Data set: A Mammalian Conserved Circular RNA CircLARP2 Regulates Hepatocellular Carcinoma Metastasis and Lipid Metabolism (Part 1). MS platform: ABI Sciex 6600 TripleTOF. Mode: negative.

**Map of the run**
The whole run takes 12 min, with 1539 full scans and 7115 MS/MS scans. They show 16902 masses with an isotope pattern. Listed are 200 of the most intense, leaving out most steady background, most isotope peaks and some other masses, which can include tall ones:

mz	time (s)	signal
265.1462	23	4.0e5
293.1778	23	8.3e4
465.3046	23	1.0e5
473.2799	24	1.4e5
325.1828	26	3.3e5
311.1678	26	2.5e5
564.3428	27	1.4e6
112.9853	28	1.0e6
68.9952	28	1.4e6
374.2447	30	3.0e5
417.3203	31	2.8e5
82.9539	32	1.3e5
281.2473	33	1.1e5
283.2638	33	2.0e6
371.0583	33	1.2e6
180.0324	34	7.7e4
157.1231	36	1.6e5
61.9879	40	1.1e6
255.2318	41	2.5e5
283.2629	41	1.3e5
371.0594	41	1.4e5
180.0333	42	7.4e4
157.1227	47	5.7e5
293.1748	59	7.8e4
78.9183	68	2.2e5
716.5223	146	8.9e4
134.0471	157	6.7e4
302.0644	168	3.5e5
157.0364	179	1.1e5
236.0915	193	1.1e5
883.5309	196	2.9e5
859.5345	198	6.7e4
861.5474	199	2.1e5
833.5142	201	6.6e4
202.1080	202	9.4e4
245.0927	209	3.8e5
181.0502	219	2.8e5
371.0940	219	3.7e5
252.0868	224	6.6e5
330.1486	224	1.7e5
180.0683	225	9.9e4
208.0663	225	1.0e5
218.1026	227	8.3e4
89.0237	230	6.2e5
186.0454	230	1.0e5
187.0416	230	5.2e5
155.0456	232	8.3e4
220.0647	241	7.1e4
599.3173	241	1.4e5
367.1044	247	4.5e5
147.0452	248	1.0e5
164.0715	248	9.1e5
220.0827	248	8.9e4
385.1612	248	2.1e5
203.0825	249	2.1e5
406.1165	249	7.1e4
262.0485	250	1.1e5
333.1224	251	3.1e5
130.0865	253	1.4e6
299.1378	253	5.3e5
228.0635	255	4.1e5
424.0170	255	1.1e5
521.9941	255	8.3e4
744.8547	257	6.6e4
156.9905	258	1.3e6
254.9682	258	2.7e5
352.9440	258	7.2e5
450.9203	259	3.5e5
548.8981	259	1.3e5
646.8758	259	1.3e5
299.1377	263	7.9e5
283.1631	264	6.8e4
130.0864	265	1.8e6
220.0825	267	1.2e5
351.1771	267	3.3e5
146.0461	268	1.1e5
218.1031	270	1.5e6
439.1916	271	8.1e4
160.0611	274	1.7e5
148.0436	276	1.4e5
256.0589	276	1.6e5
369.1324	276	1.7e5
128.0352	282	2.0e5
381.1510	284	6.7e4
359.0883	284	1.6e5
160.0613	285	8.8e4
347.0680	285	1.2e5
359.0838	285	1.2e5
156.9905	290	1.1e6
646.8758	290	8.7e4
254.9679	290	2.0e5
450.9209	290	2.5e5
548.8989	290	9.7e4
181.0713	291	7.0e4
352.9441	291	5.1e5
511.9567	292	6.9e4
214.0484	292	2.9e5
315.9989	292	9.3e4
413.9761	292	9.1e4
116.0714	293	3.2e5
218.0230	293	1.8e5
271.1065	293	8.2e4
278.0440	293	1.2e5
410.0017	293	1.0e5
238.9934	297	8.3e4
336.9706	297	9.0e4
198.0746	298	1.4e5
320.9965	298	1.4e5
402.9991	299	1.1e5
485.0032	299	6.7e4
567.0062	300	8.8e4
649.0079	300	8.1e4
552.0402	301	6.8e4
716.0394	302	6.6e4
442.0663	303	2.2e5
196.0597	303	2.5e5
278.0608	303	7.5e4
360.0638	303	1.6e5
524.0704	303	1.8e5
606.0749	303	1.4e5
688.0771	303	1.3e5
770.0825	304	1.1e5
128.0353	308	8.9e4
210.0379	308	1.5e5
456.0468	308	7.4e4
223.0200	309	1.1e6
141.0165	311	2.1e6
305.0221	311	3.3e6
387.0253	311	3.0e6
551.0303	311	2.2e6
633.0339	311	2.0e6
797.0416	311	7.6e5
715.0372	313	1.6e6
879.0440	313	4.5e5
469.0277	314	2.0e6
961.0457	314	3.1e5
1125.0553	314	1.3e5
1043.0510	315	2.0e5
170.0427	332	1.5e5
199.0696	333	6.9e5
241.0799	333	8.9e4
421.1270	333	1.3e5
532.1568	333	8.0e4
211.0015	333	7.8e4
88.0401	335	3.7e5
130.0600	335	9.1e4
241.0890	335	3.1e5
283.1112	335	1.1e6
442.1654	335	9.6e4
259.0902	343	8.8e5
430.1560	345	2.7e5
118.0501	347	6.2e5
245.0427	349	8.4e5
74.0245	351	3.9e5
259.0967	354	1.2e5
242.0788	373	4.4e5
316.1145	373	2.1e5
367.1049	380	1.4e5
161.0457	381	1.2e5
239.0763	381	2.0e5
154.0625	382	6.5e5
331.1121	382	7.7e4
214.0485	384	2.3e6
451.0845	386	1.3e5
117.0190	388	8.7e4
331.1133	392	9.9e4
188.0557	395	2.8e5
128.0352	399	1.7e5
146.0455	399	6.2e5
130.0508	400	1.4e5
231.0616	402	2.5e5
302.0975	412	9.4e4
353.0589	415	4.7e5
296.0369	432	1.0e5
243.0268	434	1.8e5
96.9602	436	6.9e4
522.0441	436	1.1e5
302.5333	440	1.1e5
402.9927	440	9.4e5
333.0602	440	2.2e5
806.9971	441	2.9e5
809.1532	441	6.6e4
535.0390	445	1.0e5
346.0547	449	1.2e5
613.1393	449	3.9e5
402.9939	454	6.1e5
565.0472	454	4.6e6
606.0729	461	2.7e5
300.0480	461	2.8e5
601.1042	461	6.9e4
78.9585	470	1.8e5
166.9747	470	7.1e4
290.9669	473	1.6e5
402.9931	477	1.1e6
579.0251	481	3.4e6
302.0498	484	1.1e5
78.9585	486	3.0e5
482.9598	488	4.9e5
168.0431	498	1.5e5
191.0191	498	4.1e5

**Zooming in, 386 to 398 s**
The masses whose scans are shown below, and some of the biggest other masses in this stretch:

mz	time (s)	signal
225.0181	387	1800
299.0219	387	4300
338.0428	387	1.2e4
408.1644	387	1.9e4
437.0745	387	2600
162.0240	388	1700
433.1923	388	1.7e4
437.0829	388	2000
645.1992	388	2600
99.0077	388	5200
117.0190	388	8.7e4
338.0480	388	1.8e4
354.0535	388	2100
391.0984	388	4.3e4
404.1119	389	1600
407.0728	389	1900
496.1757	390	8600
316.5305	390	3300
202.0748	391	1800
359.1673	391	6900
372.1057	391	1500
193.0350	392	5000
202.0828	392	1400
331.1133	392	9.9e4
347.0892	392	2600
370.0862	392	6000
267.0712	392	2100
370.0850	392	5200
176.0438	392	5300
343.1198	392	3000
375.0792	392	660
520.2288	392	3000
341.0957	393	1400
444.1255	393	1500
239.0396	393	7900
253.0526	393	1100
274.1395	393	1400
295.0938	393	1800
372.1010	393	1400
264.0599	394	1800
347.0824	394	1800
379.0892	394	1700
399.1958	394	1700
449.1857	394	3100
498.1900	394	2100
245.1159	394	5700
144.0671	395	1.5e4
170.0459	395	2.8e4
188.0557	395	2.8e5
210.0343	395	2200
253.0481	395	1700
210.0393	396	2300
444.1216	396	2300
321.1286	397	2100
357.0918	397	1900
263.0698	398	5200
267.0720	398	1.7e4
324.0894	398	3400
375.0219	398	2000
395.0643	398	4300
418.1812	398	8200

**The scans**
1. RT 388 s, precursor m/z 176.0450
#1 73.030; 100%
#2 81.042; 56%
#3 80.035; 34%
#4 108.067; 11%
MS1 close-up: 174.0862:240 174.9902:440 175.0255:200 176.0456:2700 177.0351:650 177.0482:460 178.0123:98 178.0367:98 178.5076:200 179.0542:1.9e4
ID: Likely histidine, NC(Cc1c[nH]cn1)C(=O)O (C6H9N3O2, [M+Na-2H]-). This ion alone may not settle the call. Confidence 0.73.
Peak assignments: 73.030 C3H5O2-

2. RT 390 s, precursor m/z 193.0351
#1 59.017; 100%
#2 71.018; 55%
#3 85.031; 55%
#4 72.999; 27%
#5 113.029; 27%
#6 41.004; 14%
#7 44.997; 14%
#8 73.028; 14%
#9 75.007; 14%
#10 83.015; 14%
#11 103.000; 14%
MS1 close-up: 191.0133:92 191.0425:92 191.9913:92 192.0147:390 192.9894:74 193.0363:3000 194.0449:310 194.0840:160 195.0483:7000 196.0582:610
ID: Ion formula probably C6H9O7-. This ion alone may not settle the call. Some main peaks are unassigned, so the spectrum may be mixed.

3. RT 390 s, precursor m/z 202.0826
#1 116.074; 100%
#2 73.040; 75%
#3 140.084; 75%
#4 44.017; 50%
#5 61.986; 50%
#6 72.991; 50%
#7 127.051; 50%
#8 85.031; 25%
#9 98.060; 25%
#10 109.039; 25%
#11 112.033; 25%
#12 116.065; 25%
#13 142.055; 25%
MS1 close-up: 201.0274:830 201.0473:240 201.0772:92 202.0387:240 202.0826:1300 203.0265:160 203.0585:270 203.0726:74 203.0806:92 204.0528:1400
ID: Ion formula probably C7H12N3O4-. Some main peaks are unassigned, so the spectrum may be mixed.

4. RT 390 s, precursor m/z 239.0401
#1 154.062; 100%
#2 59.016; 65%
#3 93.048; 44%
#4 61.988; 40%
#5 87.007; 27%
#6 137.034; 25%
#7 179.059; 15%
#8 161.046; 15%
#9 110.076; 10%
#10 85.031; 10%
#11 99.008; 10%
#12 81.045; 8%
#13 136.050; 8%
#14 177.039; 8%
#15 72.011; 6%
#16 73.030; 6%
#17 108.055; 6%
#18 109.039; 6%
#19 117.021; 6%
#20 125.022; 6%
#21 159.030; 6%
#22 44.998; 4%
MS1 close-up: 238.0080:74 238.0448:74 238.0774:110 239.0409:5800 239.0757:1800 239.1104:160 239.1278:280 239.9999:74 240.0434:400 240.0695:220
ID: Composition C7H11O9-; not identified further. This ion alone may not settle the call. Some main peaks are unassigned, so the spectrum may be mixed.

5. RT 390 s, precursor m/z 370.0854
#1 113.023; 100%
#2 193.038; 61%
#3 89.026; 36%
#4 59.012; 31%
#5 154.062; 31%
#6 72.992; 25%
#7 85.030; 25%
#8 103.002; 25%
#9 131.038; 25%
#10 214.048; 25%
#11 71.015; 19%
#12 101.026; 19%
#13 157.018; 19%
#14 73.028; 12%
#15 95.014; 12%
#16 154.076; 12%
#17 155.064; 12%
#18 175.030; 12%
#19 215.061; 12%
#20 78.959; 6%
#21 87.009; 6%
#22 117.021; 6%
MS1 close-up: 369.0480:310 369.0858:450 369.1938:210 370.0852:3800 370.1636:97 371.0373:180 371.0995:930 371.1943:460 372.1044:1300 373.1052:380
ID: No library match. No confident formula. Low-mass fragments fit 95.014 C5H3O2-, 87.009 C3H3O3-, 85.030 C4H5O2-, 72.992 C2HO3-, 71.015 C3H3O2-.

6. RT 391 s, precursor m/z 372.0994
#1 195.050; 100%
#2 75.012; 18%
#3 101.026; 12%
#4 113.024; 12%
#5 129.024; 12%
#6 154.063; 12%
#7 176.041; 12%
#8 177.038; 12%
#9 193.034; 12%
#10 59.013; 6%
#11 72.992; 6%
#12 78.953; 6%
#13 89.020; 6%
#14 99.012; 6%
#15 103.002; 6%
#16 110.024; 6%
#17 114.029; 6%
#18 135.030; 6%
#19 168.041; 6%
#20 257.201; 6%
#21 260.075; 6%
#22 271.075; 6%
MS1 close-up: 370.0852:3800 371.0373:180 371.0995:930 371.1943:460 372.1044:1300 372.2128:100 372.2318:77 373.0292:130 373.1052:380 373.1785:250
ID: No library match. No confident formula. Low-mass fragments fit 168.041 C6H6N3O3-, 113.024 C5H5O3-, 72.992 C2HO3-, 59.013 C2H3O2-.

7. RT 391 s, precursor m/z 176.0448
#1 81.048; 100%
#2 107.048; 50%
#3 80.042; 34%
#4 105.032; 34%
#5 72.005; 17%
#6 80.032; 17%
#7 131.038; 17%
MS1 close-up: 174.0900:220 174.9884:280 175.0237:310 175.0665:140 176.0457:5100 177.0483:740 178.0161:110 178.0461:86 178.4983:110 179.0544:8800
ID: Ion formula probably C6H7N3NaO2-. This ion alone may not settle the call. Some main peaks are unassigned, so the spectrum may be mixed.

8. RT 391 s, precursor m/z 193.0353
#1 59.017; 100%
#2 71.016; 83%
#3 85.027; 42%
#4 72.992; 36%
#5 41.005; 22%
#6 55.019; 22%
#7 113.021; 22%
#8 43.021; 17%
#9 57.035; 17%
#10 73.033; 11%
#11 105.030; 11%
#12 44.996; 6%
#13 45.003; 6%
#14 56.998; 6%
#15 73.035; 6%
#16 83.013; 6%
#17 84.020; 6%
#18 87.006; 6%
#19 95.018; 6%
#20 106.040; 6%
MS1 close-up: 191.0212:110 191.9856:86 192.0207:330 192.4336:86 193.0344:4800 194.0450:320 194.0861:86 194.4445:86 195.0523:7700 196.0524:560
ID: Ion formula probably C6H9O7-. This ion alone may not settle the call. Some main peaks are unassigned, so the spectrum may be mixed.

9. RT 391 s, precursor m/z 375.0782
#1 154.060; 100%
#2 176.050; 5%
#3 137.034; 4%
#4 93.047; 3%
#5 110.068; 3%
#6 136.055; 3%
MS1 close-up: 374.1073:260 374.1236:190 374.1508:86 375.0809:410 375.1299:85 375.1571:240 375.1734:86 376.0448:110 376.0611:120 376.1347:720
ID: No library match. Ranked ion formulas (unconfirmed): C16H15N4O5S-, score 0.09. The spectrum may be mixed.

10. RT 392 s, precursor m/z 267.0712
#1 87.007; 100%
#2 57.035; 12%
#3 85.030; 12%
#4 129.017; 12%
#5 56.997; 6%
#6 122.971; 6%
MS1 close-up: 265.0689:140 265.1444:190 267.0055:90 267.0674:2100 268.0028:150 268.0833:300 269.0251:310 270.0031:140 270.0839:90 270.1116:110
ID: Ion formula probably C9H15O9-. This ion alone may not settle the call. Some main peaks are unassigned, so the spectrum may be mixed.

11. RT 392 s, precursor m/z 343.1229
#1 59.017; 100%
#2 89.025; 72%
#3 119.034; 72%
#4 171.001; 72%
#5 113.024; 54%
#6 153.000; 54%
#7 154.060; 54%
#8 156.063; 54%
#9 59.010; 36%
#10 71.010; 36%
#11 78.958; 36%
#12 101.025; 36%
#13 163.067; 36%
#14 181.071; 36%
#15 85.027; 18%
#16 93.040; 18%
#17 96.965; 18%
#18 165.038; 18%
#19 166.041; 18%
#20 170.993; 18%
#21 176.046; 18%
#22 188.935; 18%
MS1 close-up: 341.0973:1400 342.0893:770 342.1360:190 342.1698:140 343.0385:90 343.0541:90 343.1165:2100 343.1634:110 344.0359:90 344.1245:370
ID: C12H23O11-; most likely C12H24O11 as [M-H]-. No structure assigned. Some main peaks are unassigned, so the spectrum may be mixed.

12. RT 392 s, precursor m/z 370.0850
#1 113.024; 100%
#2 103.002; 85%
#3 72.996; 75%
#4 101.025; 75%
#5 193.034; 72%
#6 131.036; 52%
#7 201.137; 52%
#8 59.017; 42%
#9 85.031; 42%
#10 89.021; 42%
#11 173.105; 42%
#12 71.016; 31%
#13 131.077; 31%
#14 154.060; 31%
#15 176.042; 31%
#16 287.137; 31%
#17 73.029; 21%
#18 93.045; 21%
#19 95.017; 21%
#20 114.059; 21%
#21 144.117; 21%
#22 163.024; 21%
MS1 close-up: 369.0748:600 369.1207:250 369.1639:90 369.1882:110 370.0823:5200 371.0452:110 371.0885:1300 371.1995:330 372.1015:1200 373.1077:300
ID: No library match. No confident formula. Low-mass fragments fit 113.024 C5H5O3-, 101.025 C4H5O3-, 73.029 C3H5O2-. Possible markers: 113.024 (hexuronic acid or hexose fragment).

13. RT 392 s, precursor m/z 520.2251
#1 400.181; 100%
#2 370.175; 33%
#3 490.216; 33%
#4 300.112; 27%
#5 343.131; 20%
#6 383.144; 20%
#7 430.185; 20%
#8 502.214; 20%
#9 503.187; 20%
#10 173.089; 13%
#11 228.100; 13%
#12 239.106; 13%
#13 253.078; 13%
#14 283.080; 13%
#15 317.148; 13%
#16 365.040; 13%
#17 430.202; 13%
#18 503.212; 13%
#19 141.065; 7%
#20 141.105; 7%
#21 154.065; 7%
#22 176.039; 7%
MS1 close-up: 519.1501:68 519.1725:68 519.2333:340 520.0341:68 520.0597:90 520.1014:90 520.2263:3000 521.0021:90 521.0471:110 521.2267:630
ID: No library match. Ranked ion formulas (unconfirmed): C26H32F2N3O6-, score 0.16. Neutral losses: H2O to 502.214, CH2O to 490.216, C8H13NO5 to 317.148.

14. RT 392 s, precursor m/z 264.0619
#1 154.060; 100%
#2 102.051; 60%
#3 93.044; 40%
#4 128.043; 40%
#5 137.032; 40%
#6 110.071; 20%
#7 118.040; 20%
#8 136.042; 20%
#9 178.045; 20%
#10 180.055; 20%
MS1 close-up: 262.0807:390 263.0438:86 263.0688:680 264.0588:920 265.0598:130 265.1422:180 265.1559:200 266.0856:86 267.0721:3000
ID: Ion formula probably C9H9F3N3O3-. A better scan would help confirm this.

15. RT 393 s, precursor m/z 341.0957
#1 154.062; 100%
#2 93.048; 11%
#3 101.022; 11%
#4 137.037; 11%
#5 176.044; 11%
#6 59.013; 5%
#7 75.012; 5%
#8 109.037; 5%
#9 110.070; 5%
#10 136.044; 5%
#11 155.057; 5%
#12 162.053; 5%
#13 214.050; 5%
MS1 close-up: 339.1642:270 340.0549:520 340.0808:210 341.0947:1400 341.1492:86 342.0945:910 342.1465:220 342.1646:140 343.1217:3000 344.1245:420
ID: Ion formula probably C14H17N2O8-. This ion alone may not settle the call. Some main peaks are unassigned, so the spectrum may be mixed.

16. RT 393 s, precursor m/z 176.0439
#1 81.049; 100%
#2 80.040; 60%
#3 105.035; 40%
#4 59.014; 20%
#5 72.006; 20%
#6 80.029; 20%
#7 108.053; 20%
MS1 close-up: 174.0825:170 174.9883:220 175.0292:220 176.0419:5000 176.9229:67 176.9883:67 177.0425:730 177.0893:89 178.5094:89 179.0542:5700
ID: Composition C6H7N3NaO2-; not identified further. This ion alone may not settle the call. Some main peaks are unassigned, so the spectrum may be mixed.

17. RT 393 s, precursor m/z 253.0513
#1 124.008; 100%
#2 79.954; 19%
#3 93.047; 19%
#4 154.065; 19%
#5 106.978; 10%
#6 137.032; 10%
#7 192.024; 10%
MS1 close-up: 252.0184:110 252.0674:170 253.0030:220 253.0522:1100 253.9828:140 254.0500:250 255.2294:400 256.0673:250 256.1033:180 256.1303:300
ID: Likely Glutaurine, NC(CCC(=O)NCCS(=O)(=O)O)C(=O)O (C7H14N2O6S, [M-H]-). Confidence 0.76. Class: Carboxylic acids and derivatives. A better scan would help confirm this.
Peak assignments: 93.047 C5H5N2-; 124.008 C2H6NO3S- taurine
Chance of each structure for C7H14N2O6S [M-H]-: Glutaurine, NC(CCC(=O)NCCS(=O)(=O)O)C(=O)O, p=76%; not listed, p=24%

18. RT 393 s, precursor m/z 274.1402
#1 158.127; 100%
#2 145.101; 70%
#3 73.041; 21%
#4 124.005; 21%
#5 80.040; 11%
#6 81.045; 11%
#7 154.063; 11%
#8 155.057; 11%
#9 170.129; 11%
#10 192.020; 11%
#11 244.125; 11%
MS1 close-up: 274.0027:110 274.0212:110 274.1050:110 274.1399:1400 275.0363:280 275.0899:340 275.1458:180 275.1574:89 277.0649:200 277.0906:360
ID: Ion formula probably C11H20N3O5-.

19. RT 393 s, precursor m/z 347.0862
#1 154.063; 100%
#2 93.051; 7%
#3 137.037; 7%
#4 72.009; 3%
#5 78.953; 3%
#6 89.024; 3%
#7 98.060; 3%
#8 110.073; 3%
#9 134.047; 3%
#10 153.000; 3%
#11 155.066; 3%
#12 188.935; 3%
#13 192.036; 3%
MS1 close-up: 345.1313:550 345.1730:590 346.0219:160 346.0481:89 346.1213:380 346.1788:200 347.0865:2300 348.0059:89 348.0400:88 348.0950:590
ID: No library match. Ranked ion formulas (unconfirmed): C14H14F3N2O5-, score 0.09.

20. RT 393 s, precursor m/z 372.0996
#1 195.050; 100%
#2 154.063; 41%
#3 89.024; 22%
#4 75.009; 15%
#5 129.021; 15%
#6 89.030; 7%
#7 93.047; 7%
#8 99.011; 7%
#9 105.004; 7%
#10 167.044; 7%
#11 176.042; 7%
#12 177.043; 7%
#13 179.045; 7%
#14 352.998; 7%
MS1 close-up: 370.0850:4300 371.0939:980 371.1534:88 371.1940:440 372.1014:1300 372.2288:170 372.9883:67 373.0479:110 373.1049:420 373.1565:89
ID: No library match. No confident formula. Low-mass fragments fit 89.024 C3H5O3-, 75.009 C2H3O3-. Possible markers: 89.024 (lactate).

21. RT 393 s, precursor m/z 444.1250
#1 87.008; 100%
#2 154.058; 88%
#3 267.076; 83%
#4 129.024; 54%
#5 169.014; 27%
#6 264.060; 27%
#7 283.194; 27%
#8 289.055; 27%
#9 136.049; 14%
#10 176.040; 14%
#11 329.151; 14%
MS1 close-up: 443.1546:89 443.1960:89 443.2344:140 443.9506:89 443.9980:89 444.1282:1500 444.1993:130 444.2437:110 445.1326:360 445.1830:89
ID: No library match. No confident formula. Neutral losses: C6H12O6 to 264.060. Low-mass fragments fit 87.008 C3H3O3-.

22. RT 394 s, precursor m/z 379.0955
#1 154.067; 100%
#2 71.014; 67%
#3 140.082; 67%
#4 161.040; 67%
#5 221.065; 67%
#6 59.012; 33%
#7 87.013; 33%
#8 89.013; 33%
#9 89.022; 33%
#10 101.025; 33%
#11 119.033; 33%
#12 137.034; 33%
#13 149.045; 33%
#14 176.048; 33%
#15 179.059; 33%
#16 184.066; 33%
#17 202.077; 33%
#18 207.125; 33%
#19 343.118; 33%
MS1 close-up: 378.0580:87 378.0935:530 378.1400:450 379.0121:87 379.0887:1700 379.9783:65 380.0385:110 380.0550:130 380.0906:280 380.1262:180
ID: Ion formula probably C19H20ClO6-. Some main peaks are unassigned, so the spectrum may be mixed.

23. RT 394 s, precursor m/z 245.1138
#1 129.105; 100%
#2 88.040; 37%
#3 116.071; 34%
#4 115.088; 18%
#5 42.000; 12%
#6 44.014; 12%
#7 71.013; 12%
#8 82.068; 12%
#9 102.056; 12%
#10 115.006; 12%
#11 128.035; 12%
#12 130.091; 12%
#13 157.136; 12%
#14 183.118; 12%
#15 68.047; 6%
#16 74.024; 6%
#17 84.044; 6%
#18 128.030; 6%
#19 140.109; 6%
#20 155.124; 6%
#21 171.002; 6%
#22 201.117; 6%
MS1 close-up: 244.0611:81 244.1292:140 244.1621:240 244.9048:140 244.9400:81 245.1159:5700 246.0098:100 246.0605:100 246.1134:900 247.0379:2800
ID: C10H17N2O5-; most likely C10H18N2O5 as [M-H]-. No structure assigned. Confidence 0.94. Class: Carboxylic acids and derivatives.
Peak assignments: 42.000 CNO-; 44.014 CH2NO-; 71.013 C3H3O2-; 74.024 C2H4NO2-; 88.040 C3H6NO2-; 102.056 C4H8NO2-; 115.088 C5H11N2O-; 116.071 C5H10NO2-; 128.035 C5H6NO3-; 140.109 C8H14NO-; 157.136 C8H17N2O- (loss of C2O4)

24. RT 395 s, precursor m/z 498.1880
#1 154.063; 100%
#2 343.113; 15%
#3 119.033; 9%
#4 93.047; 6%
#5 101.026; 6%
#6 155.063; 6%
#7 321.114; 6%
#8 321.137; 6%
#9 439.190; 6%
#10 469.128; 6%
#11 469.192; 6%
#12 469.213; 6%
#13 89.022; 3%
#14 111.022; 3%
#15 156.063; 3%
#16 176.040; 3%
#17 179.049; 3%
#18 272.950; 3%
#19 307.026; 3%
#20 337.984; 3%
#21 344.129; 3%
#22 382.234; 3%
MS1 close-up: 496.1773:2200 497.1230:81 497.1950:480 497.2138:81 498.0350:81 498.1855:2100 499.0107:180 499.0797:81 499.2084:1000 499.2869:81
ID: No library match. Ranked ion formulas (unconfirmed): C26H32N3O3S2-, score 0.10.

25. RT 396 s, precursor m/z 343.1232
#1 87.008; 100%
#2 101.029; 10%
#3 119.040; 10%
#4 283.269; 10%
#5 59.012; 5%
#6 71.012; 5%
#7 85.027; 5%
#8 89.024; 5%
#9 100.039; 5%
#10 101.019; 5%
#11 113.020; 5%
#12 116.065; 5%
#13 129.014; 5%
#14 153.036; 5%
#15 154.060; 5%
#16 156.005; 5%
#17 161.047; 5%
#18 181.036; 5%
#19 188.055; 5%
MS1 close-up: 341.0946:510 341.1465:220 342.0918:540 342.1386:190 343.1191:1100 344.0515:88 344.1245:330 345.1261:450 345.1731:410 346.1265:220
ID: [M-H]- of C12H24O11; a weak lead is maltitol, OCC(O)C(O)C(OC1OC(CO)C(O)C(O)C1O)C(O)CO or something close to it. Confidence 0.60.
Peak assignments: 87.008 C3H3O3-; 89.024 C3H5O3-; 181.036 C5H9O7-
Chance of each structure for C12H24O11 [M-H]-: maltitol, OCC(O)C(O)C(OC1OC(CO)C(O)C(O)C1O)C(O)CO, p=39%; beta-Galf-(1->3)-Man-OH, OCC(O)C(O)C(OC1OC(C(O)CO)C(O)C1O)C(O)CO, p=4%; not listed, p=57%

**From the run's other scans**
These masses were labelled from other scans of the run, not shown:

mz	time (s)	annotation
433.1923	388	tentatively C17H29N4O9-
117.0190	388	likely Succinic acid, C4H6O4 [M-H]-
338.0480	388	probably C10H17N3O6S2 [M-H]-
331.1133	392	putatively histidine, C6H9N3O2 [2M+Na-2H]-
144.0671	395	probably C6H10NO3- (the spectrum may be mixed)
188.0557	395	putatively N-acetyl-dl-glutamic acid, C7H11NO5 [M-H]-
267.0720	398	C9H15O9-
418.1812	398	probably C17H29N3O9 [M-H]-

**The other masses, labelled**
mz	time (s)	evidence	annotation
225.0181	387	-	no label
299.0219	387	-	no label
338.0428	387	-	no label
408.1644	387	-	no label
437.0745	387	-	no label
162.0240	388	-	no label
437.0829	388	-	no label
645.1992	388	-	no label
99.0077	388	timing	probably [M-H-H2O]- of the molecule that gives 117.0190 (likely Succinic acid)
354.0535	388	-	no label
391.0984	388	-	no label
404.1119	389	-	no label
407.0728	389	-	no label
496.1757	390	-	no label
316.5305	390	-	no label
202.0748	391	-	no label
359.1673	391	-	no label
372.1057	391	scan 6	no label
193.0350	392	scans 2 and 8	tentatively C6H9O7- (the spectrum may be mixed)
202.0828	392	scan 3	tentatively C7H12N3O4- (the spectrum may be mixed)
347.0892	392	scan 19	no label
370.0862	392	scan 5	no label
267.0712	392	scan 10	tentatively C9H15O9- (the spectrum may be mixed)
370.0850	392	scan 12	no label
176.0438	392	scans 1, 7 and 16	likely histidine, C6H9N3O2 [M+Na-2H]-
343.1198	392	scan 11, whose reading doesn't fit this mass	no label
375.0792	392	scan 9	no label
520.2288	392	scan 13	no label
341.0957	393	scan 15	tentatively C14H17N2O8- (the spectrum may be mixed)
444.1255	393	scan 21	no label
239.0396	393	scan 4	probably C7H11O9- (the spectrum may be mixed)
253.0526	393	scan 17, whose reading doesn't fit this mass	no label
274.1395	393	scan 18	tentatively C11H20N3O5-
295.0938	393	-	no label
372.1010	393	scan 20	no label
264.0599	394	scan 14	tentatively C9H9F3N3O3-
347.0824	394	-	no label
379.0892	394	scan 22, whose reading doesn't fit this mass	no label
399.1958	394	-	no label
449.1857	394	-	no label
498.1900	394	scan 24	no label
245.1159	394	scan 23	probably C10H18N2O5 [M-H]-
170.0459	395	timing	probably [M-H-H2O]- of the molecule that gives 188.0557 (putatively N-acetyl-dl-glutamic acid)
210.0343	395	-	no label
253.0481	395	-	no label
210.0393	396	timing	probably [M+Na-2H]- of the molecule that gives 188.0557 (putatively N-acetyl-dl-glutamic acid)
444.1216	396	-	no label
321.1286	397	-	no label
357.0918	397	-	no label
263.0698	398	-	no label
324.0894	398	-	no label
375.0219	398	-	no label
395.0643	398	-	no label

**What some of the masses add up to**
- At 388 s, 2 masses probably come from one molecule, likely Succinic acid (C4H6O4): 117.0190 [M-H]- and 99.0077 [M-H-H2O]-.
- At 395 s, 3 masses probably come from one molecule, putatively N-acetyl-dl-glutamic acid (C7H11NO5): 188.0557 [M-H]-, 210.0393 [M+Na-2H]- and 170.0459 [M-H-H2O]-.